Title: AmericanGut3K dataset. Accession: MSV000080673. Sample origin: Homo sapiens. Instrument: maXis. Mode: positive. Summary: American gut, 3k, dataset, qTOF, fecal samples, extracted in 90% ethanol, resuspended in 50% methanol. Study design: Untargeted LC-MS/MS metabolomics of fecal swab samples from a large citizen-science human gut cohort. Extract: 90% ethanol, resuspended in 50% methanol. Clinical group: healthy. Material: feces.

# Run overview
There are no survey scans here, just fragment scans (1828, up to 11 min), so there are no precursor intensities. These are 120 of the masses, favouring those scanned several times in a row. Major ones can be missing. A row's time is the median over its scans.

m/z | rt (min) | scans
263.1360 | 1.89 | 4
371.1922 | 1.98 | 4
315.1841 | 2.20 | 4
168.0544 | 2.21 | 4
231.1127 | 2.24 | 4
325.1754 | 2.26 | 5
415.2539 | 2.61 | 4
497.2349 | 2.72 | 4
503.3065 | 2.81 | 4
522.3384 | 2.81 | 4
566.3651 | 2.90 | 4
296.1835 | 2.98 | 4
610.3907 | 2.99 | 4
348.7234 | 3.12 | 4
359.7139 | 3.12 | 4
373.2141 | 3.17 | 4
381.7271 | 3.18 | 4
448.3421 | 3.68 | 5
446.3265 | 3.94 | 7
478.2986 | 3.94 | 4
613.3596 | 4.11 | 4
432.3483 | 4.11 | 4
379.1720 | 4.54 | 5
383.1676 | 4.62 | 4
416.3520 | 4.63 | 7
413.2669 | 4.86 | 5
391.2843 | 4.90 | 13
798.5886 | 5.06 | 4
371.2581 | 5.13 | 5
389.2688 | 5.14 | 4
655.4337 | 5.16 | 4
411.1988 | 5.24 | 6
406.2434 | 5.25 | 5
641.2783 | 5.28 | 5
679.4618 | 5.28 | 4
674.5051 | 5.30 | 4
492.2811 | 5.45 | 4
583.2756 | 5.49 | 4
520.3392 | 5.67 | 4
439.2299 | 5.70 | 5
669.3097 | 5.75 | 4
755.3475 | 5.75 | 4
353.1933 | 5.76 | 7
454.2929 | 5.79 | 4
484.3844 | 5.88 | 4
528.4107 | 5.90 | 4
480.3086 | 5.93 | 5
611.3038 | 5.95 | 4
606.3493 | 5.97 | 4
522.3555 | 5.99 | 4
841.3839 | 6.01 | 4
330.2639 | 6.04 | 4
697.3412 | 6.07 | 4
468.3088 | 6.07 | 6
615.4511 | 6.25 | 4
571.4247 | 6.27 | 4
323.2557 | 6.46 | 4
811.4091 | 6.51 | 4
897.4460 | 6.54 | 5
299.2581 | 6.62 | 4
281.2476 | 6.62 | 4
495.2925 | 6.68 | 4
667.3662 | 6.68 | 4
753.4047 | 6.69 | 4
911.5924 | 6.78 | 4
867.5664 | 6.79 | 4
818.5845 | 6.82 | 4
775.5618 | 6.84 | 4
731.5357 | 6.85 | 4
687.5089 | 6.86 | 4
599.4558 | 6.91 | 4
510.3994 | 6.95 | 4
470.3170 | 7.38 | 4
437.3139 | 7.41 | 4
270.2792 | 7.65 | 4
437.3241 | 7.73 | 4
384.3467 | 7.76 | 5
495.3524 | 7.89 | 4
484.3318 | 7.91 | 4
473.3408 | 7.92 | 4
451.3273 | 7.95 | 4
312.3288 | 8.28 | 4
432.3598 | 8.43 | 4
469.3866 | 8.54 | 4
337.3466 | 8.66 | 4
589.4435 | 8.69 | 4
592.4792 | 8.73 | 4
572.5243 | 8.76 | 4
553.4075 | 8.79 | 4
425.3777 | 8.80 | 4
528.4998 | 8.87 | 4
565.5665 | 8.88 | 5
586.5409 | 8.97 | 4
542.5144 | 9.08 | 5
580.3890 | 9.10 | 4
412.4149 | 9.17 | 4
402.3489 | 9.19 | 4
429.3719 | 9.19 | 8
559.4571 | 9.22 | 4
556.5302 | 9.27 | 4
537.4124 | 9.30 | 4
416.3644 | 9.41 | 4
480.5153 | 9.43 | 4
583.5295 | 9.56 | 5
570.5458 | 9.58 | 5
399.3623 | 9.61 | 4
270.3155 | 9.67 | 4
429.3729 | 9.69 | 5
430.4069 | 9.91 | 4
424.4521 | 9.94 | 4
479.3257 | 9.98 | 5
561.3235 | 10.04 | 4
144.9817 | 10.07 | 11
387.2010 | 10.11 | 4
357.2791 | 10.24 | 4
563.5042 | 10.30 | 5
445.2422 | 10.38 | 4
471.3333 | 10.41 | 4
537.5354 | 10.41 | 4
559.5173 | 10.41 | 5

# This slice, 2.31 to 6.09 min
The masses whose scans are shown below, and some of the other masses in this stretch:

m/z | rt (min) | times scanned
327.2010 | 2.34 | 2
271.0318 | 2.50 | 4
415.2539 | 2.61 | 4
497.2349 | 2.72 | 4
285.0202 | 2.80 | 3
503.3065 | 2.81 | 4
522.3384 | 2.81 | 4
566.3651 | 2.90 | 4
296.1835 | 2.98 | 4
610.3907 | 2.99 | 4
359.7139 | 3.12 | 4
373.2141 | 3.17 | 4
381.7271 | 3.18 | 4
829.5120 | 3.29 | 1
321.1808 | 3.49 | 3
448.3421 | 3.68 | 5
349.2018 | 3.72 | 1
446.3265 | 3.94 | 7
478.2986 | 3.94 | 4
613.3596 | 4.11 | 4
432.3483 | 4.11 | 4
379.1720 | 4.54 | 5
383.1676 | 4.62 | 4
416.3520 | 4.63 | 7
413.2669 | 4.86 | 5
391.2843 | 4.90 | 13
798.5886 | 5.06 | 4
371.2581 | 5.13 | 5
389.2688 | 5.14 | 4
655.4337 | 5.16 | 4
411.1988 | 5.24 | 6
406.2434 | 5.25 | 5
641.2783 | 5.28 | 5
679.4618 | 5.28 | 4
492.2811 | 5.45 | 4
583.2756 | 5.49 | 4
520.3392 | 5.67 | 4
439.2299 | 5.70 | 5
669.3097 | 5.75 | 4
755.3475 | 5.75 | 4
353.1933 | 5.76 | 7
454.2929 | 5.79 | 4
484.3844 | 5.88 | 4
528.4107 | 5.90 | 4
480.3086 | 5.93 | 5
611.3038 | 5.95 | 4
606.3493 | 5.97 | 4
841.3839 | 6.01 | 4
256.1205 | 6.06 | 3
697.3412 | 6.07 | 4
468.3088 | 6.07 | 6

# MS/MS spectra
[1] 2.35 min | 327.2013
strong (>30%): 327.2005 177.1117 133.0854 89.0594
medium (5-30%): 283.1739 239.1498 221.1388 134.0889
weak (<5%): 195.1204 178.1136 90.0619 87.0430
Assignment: The ion is C14H31O8+. Confidence 1.00.
Assigned peaks:
- 327.2005: C14H31O8+ (precursor)
- 283.1739: C12H27O7+ loss of C2H4O
- 221.1388: C10H21O5+ loss of C4H10O3
- 177.1117: C8H17O4+ loss of C6H14O4
- 133.0854: C6H13O3+ loss of C8H18O5
- 89.0594: C4H9O2+
- 87.0430: C4H7O2+

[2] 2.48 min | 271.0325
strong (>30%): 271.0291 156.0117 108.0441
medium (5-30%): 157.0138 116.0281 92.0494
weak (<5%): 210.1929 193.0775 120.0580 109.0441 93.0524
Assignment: C9H10N4O2S2, seen as [M+H]+. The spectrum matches sulfamethizole, Cc1nnc(NS(=O)(=O)c2ccc(N)cc2)s1 (MSI level 2). Stereochemistry is not determined.
Assigned peaks:
- 271.0291: C9H11N4O2S2+ (precursor)
- 156.0117: C6H6NO2S+ (*S(=O)(=O)c1ccc(N)cc1)
- 116.0281: C3H6N3S+ loss of C6H5NO2S
- 108.0441: C6H6NO+ loss of C3H5N3OS2
- 92.0494: C6H6N+ (*c1ccc(N)cc1)

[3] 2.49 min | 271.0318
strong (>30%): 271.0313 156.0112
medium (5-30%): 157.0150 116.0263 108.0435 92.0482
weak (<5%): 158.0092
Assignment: [M+H]+ of sulfamethizole (C9H10N4O2S2); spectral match. Cc1nnc(NS(=O)(=O)c2ccc(N)cc2)s1.
Assigned peaks:
- 271.0313: C9H11N4O2S2+ (precursor)
- 158.0092: C6H8NS2+ loss of C3H3N3O2
- 156.0112: C6H6NO2S+ (*S(=O)(=O)c1ccc(N)cc1)
- 108.0435: C6H6NO+ loss of C3H5N3OS2

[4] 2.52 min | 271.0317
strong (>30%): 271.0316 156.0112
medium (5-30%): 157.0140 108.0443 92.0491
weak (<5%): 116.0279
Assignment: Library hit: sulfamethizole; C9H10N4O2S2; [M+H]+; Cc1nnc(NS(=O)(=O)c2ccc(N)cc2)s1. A positional isomer or stereoisomer could give the same spectrum.
Assigned peaks:
- 271.0316: C9H11N4O2S2+ (precursor)
- 156.0112: C6H6NO2S+ (*S(=O)(=O)c1ccc(N)cc1)
- 116.0279: C3H6N3S+ loss of C6H5NO2S
- 108.0443: C6H6NO+ loss of C3H5N3OS2
- 92.0491: C6H6N+ (*c1ccc(N)cc1)

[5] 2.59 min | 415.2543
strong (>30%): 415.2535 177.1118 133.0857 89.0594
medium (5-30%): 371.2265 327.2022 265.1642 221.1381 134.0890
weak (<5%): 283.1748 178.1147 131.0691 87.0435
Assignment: C18H38O10, seen as [M+H]+. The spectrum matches Nonaethylene glycol, OCCOCCOCCOCCOCCOCCOCCOCCOCCO (MSI level 2).
Assigned peaks:
- 415.2535: C18H39O10+ (precursor)
- 371.2265: C16H35O9+ loss of C2H4O
- 283.1748: C12H27O7+ (*OCCOCCOCCOCCOCCOCCO)
- 265.1642: C12H25O6+ (*CCOCCOCCOCCOCCOCCO)
- 221.1381: C10H21O5+ (*CCOCCOCCOCCOCCO)
- 177.1118: C8H17O4+ (*CCOCCOCCOCCO)
- 133.0857: C6H13O3+ (*CCOCCOCCO)
- 131.0691: C6H11O3+
- 89.0594: C4H9O2+ (*CCOCCO)
- 87.0435: C4H7O2+

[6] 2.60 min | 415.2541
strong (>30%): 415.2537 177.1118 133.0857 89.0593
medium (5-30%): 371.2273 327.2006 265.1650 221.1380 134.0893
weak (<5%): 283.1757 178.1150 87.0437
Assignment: Neutral formula C18H38O10 ([M+H]+); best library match Nonaethylene glycol, SMILES OCCOCCOCCOCCOCCOCCOCCOCCOCCO. A positional isomer or stereoisomer could give the same spectrum.
Assigned peaks:
- 415.2537: C18H39O10+ (precursor)
- 371.2273: C16H35O9+ loss of C2H4O
- 327.2006: C14H31O8+ (*OCCOCCOCCOCCOCCOCCOCCO)
- 283.1757: C12H27O7+ (*OCCOCCOCCOCCOCCOCCO)
- 265.1650: C12H25O6+ (*CCOCCOCCOCCOCCOCCO)
- 221.1380: C10H21O5+ (*CCOCCOCCOCCOCCO)
- 177.1118: C8H17O4+ (*CCOCCOCCOCCO)
- 133.0857: C6H13O3+ (*CCOCCOCCO)
- 89.0593: C4H9O2+ (*CCOCCO)
- 87.0437: C4H7O2+

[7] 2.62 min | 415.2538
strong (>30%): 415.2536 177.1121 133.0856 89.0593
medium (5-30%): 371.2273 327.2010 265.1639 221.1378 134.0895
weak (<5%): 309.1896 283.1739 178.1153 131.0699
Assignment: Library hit: Nonaethylene glycol; C18H38O10; [M+H]+; OCCOCCOCCOCCOCCOCCOCCOCCOCCO. A positional isomer or stereoisomer could give the same spectrum.
Assigned peaks:
- 415.2536: C18H39O10+ (precursor)
- 371.2273: C16H35O9+ loss of C2H4O
- 327.2010: C14H31O8+ (*OCCOCCOCCOCCOCCOCCOCCO)
- 309.1896: C14H29O7+ (*CCOCCOCCOCCOCCOCCOCCO)
- 283.1739: C12H27O7+ (*OCCOCCOCCOCCOCCOCCO)
- 265.1639: C12H25O6+ (*CCOCCOCCOCCOCCOCCO)
- 221.1378: C10H21O5+ (*CCOCCOCCOCCOCCO)
- 177.1121: C8H17O4+ (*CCOCCOCCOCCO)
- 133.0856: C6H13O3+ (*CCOCCOCCO)
- 131.0699: C6H11O3+
- 89.0593: C4H9O2+ (*CCOCCO)

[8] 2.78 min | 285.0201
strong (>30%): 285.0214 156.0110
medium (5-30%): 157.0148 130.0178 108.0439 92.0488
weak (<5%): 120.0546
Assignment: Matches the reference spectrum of Sulfachloropyridazine. Formula C10H9ClN4O2S, ion [M+H]+, structure Nc1ccc(S(=O)(=O)Nc2ccc(Cl)nn2)cc1. Ambiguous: Sulfaclozine (Nc1ccc(S(=O)(=O)Nc2cncc(Cl)n2)cc1) fits too.
Assigned peaks:
- 285.0214: C10H10ClN4O2S+ (precursor)
- 156.0110: C6H6NO2S+ loss of C4H4ClN3
- 108.0439: C6H6NO+ loss of C4H4ClN3OS
- 92.0488: C6H6N+ loss of C4H4ClN3O2S

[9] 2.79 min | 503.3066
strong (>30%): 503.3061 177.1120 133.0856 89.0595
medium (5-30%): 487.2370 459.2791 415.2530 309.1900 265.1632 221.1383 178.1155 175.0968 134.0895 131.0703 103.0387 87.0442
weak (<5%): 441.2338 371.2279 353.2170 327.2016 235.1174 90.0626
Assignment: Level 3: C22H46O12 | [M+H]+ | undecaethylene glycol or isomer | OCCOCCOCCOCCOCCOCCOCCOCCOCCOCCOCCO.
Assigned peaks:
- 503.3061: C22H47O12+ (precursor)
- 327.2016: C14H31O8+ loss of C8H16O4
- 265.1632: C12H25O6+
- 221.1383: C10H21O5+
- 177.1120: C8H17O4+
- 175.0968: C8H15O4+
- 133.0856: C6H13O3+
- 131.0703: C6H11O3+
- 89.0595: C4H9O2+
- 87.0442: C4H7O2+

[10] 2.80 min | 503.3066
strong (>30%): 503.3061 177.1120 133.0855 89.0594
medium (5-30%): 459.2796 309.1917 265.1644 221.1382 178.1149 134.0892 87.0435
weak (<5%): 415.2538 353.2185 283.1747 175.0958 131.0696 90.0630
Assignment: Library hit: undecaethylene glycol; C22H46O12; [M+H]+; OCCOCCOCCOCCOCCOCCOCCOCCOCCOCCOCCO.
Assigned peaks:
- 503.3061: C22H47O12+ (precursor)
- 283.1747: C12H27O7+ (*OCCOCCOCCOCCOCCOCCO)
- 265.1644: C12H25O6+ (*CCOCCOCCOCCOCCOCCO)
- 221.1382: C10H21O5+ (*CCOCCOCCOCCOCCO)
- 177.1120: C8H17O4+ (*CCOCCOCCOCCO)
- 175.0958: C8H15O4+
- 133.0855: C6H13O3+ (*CCOCCOCCO)
- 131.0696: C6H11O3+
- 89.0594: C4H9O2+ (*CCOCCO)
- 87.0435: C4H7O2+

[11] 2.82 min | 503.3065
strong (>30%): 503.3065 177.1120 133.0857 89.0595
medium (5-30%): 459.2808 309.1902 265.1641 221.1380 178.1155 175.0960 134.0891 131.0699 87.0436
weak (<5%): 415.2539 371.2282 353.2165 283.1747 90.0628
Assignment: Neutral formula C22H46O12 ([M+H]+); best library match undecaethylene glycol, SMILES OCCOCCOCCOCCOCCOCCOCCOCCOCCOCCOCCO.
Assigned peaks:
- 503.3065: C22H47O12+ (precursor)
- 459.2808: C20H43O11+ loss of C2H4O
- 283.1747: C12H27O7+ (*OCCOCCOCCOCCOCCOCCO)
- 265.1641: C12H25O6+ (*CCOCCOCCOCCOCCOCCO)
- 221.1380: C10H21O5+ (*CCOCCOCCOCCOCCO)
- 177.1120: C8H17O4+ (*CCOCCOCCOCCO)
- 175.0960: C8H15O4+
- 133.0857: C6H13O3+ (*CCOCCOCCO)
- 131.0699: C6H11O3+
- 89.0595: C4H9O2+ (*CCOCCO)
- 87.0436: C4H7O2+

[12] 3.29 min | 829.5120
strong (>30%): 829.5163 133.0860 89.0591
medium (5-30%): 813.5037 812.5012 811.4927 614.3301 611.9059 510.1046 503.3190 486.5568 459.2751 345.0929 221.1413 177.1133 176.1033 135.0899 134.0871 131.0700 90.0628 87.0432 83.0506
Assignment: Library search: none. No confident formula. Low-mass fragments fit 133.0860 C6H13O3+, 131.0700 C6H11O3+, 89.0591 C4H9O2+.

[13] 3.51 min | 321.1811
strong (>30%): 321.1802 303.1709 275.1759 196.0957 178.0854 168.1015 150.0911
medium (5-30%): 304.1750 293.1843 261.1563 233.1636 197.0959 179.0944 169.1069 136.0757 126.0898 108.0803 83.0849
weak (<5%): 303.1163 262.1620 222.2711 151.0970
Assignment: C17H25N2O4+; most likely C17H24N2O4 as [M+H]+. No structure assigned. Confidence 0.91.
Assigned peaks:
- 321.1802: C17H25N2O4+ (precursor)
- 303.1709: C17H23N2O3+ loss of H2O
- 275.1759: C16H23N2O2+ loss of CH2O2
- 233.1636: C14H21N2O+ loss of C3H4O3
- 197.0959: C14H13O+
- 196.0957: C10H14NO3+ loss of C7H11NO
- 178.0854: C10H12NO2+ loss of C7H13NO2
- 168.1015: C9H14NO2+ loss of C8H11NO2
- 150.0911: C9H12NO+ loss of C8H13NO3
- 136.0757: C8H10NO+ loss of C9H15NO3
- 108.0803: C7H10N+
- 83.0849: C6H11+

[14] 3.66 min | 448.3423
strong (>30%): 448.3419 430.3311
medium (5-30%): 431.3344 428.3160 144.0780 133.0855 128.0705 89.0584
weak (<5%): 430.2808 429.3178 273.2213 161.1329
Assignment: The ion is C27H46NO4+. Confidence 1.00. Likely class: Steroids and steroid derivatives.
Assigned peaks:
- 448.3419: C27H46NO4+ (precursor)
- 430.3311: C27H44NO3+ loss of H2O
- 128.0705: C6H10NO2+

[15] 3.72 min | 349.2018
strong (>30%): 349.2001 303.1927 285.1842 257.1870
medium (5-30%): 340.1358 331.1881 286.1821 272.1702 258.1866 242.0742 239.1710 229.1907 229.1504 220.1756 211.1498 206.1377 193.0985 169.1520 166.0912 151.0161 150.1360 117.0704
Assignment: Ion formula probably C20H29O5+.

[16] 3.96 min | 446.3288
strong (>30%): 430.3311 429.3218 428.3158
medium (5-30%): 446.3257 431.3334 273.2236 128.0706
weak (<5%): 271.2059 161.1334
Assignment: The ion is C27H44NO4+. Confidence 0.99.
Assigned peaks:
- 446.3257: C27H44NO4+ (precursor)
- 428.3158: C27H42NO3+ loss of H2O
- 271.2059: C19H27O+ loss of C8H17NO3
- 128.0706: C6H10NO2+

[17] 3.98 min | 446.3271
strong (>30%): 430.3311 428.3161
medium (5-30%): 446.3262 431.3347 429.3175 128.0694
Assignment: The ion is C27H44NO4+. Confidence 0.99.
Assigned peaks:
- 446.3262: C27H44NO4+ (precursor)
- 428.3161: C27H42NO3+ loss of H2O
- 128.0694: C6H10NO2+

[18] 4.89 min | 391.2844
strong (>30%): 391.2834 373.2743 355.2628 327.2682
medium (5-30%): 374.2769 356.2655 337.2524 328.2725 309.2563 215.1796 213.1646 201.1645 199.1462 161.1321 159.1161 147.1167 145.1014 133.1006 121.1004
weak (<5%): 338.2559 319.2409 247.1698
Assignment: The ion is C24H39O4+. Confidence 1.00.
Assigned peaks:
- 391.2834: C24H39O4+ (precursor)
- 373.2743: C24H37O3+ loss of H2O
- 355.2628: C24H35O2+ loss of 2 H2O
- 337.2524: C24H33O+ loss of 3 H2O
- 327.2682: C23H35O+ loss of CH2O2 + H2O
- 319.2409: C24H31+
- 309.2563: C23H33+
- 247.1698: C16H23O2+ loss of C8H16O2
- 215.1796: C16H23+ loss of C8H16O4
- 161.1321: C12H17+
- 159.1161: C12H15+
- 147.1167: C11H15+
- 145.1014: C11H13+
- 133.1006: C10H13+
- 121.1004: C9H13+

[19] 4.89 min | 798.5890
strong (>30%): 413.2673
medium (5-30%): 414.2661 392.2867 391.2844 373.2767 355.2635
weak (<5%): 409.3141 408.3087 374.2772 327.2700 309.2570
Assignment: The ion is C48H80NO8+. This ion alone may not settle the call. Confidence 0.96.
Assigned peaks:
- 413.2673: C26H37O4+
- 408.3087: C24H42NO4+
- 391.2844: C24H39O4+
- 373.2767: C27H35N+•
- 355.2635: C24H35O2+

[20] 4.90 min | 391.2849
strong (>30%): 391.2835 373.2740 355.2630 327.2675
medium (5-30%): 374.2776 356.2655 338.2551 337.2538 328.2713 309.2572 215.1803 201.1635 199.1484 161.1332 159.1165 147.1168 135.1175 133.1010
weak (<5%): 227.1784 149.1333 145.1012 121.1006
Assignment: [M+H]+ of C24H38O4. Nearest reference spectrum 12-Ketolithocholic acid, C12(C)CCC(O)CC1CCC1C2CC(=O)C2(C)C(C(C)CCC(=O)O)CCC12; the fit is partial, so an isomer is as likely.
Assigned peaks:
- 391.2835: C24H39O4+ (precursor)
- 373.2740: C24H37O3+ loss of H2O
- 355.2630: C24H35O2+ loss of 2 H2O
- 327.2675: C23H35O+ loss of CH2O2 + H2O
- 309.2572: C23H33+
- 227.1784: C17H23+ loss of C7H16O4
- 201.1635: C15H21+ loss of C9H18O4
- 199.1484: C15H19+ loss of C9H20O4
- 161.1332: C12H17+
- 159.1165: C12H15+
- 147.1168: C11H15+
- 145.1012: C11H13+
- 135.1175: C10H15+
- 133.1010: C10H13+
- 121.1006: C9H13+

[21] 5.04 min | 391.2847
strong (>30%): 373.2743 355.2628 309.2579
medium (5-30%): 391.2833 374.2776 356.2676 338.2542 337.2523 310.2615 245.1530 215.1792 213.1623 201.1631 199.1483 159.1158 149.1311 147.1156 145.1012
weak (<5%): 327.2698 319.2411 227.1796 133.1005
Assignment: Tentative: 12-Ketolithocholic acid (C24H38O4, [M+H]+), CC(CCC(=O)O)C1CCC2C3CCC4CC(O)CCC4(C)C3CC(=O)C12C, or a close isomer.
Assigned peaks:
- 391.2833: C24H39O4+ (precursor)
- 373.2743: C24H37O3+ loss of H2O
- 355.2628: C24H35O2+ loss of 2 H2O
- 337.2523: C24H33O+ loss of 3 H2O
- 319.2411: C24H31+
- 309.2579: C23H33+
- 245.1530: C16H21O2+ loss of C8H18O2
- 227.1796: C17H23+ loss of C7H16O4
- 215.1792: C16H23+ loss of C8H16O4
- 201.1631: C15H21+ loss of C9H18O4
- 199.1483: C15H19+ loss of C9H20O4
- 145.1012: C11H13+

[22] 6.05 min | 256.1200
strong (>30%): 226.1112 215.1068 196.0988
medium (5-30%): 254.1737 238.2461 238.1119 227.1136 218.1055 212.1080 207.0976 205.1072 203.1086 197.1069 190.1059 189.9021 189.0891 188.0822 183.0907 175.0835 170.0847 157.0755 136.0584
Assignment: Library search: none. No confident formula. Precursor loses C2H4O2 to 196.0988. Low-mass fragments fit 157.0755 C10H9N2+.

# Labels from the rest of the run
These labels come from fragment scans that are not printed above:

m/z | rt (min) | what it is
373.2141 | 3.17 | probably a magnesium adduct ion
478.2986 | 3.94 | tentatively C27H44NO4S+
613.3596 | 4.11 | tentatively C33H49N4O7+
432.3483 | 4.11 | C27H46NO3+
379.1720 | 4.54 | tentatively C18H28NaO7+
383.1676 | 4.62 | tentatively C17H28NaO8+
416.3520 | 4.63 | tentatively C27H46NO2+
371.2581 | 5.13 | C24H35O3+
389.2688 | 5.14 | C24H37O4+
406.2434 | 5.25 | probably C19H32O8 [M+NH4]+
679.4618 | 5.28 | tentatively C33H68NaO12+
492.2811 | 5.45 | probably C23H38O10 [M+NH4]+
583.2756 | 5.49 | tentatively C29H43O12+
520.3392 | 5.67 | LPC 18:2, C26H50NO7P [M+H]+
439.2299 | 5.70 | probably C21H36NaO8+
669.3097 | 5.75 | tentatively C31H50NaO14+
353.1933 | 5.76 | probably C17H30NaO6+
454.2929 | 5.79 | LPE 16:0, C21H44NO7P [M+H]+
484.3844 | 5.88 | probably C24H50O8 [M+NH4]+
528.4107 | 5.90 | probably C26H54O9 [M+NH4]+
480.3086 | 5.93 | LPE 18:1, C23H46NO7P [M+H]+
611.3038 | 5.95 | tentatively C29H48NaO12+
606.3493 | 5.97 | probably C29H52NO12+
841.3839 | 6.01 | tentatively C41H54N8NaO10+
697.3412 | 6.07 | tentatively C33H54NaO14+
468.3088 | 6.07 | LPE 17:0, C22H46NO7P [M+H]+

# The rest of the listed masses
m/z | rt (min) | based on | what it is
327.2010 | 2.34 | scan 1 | C14H31O8+
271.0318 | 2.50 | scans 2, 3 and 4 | putatively sulfamethizole, C9H10N4O2S2 [M+H]+, often an added standard
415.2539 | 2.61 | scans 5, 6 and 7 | putatively Nonaethylene glycol, C18H38O10 [M+H]+, usually a lab contaminant
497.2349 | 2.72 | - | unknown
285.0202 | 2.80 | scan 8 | putatively Sulfachloropyridazine or an isomer, C10H9ClN4O2S [M+H]+, often an added standard
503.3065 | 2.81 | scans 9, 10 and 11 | putatively undecaethylene glycol, C22H46O12 [M+H]+, usually a lab contaminant
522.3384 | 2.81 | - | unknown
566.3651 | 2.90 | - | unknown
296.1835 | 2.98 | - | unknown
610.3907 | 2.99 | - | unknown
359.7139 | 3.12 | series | probably an ethoxylated polymer, in a series 44.026 Da apart in neutral mass
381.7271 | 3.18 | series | probably an ethoxylated polymer, in a series 44.026 Da apart in neutral mass
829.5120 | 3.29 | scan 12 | unknown
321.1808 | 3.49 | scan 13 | probably C17H24N2O4 [M+H]+
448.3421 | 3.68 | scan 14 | C27H46NO4+
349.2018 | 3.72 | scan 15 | tentatively C20H29O5+
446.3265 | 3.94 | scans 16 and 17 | C27H44NO4+
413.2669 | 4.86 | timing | probably [M+Na]+ of the molecule that gives 391.2843 (tentatively 12-Ketolithocholic acid or an isomer)
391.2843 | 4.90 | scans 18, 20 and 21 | tentatively 12-Ketolithocholic acid or an isomer, C24H38O4 [M+H]+
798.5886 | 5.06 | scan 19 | probably C48H80NO8+
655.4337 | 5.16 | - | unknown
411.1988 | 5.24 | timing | probably [M+Na]+ of the molecule that gives 406.2434 (C19H32O8)
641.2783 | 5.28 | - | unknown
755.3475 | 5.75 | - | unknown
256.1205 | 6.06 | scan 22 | unknown

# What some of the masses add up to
- At 4.90 min, 2 masses probably come from one molecule, tentatively 12-Ketolithocholic acid or an isomer (C24H38O4): 391.2843 [M+H]+ and 413.2669 [M+Na]+.
- At 5.25 min, 2 masses probably come from one molecule, C19H32O8: 406.2434 [M+NH4]+ and 411.1988 [M+Na]+.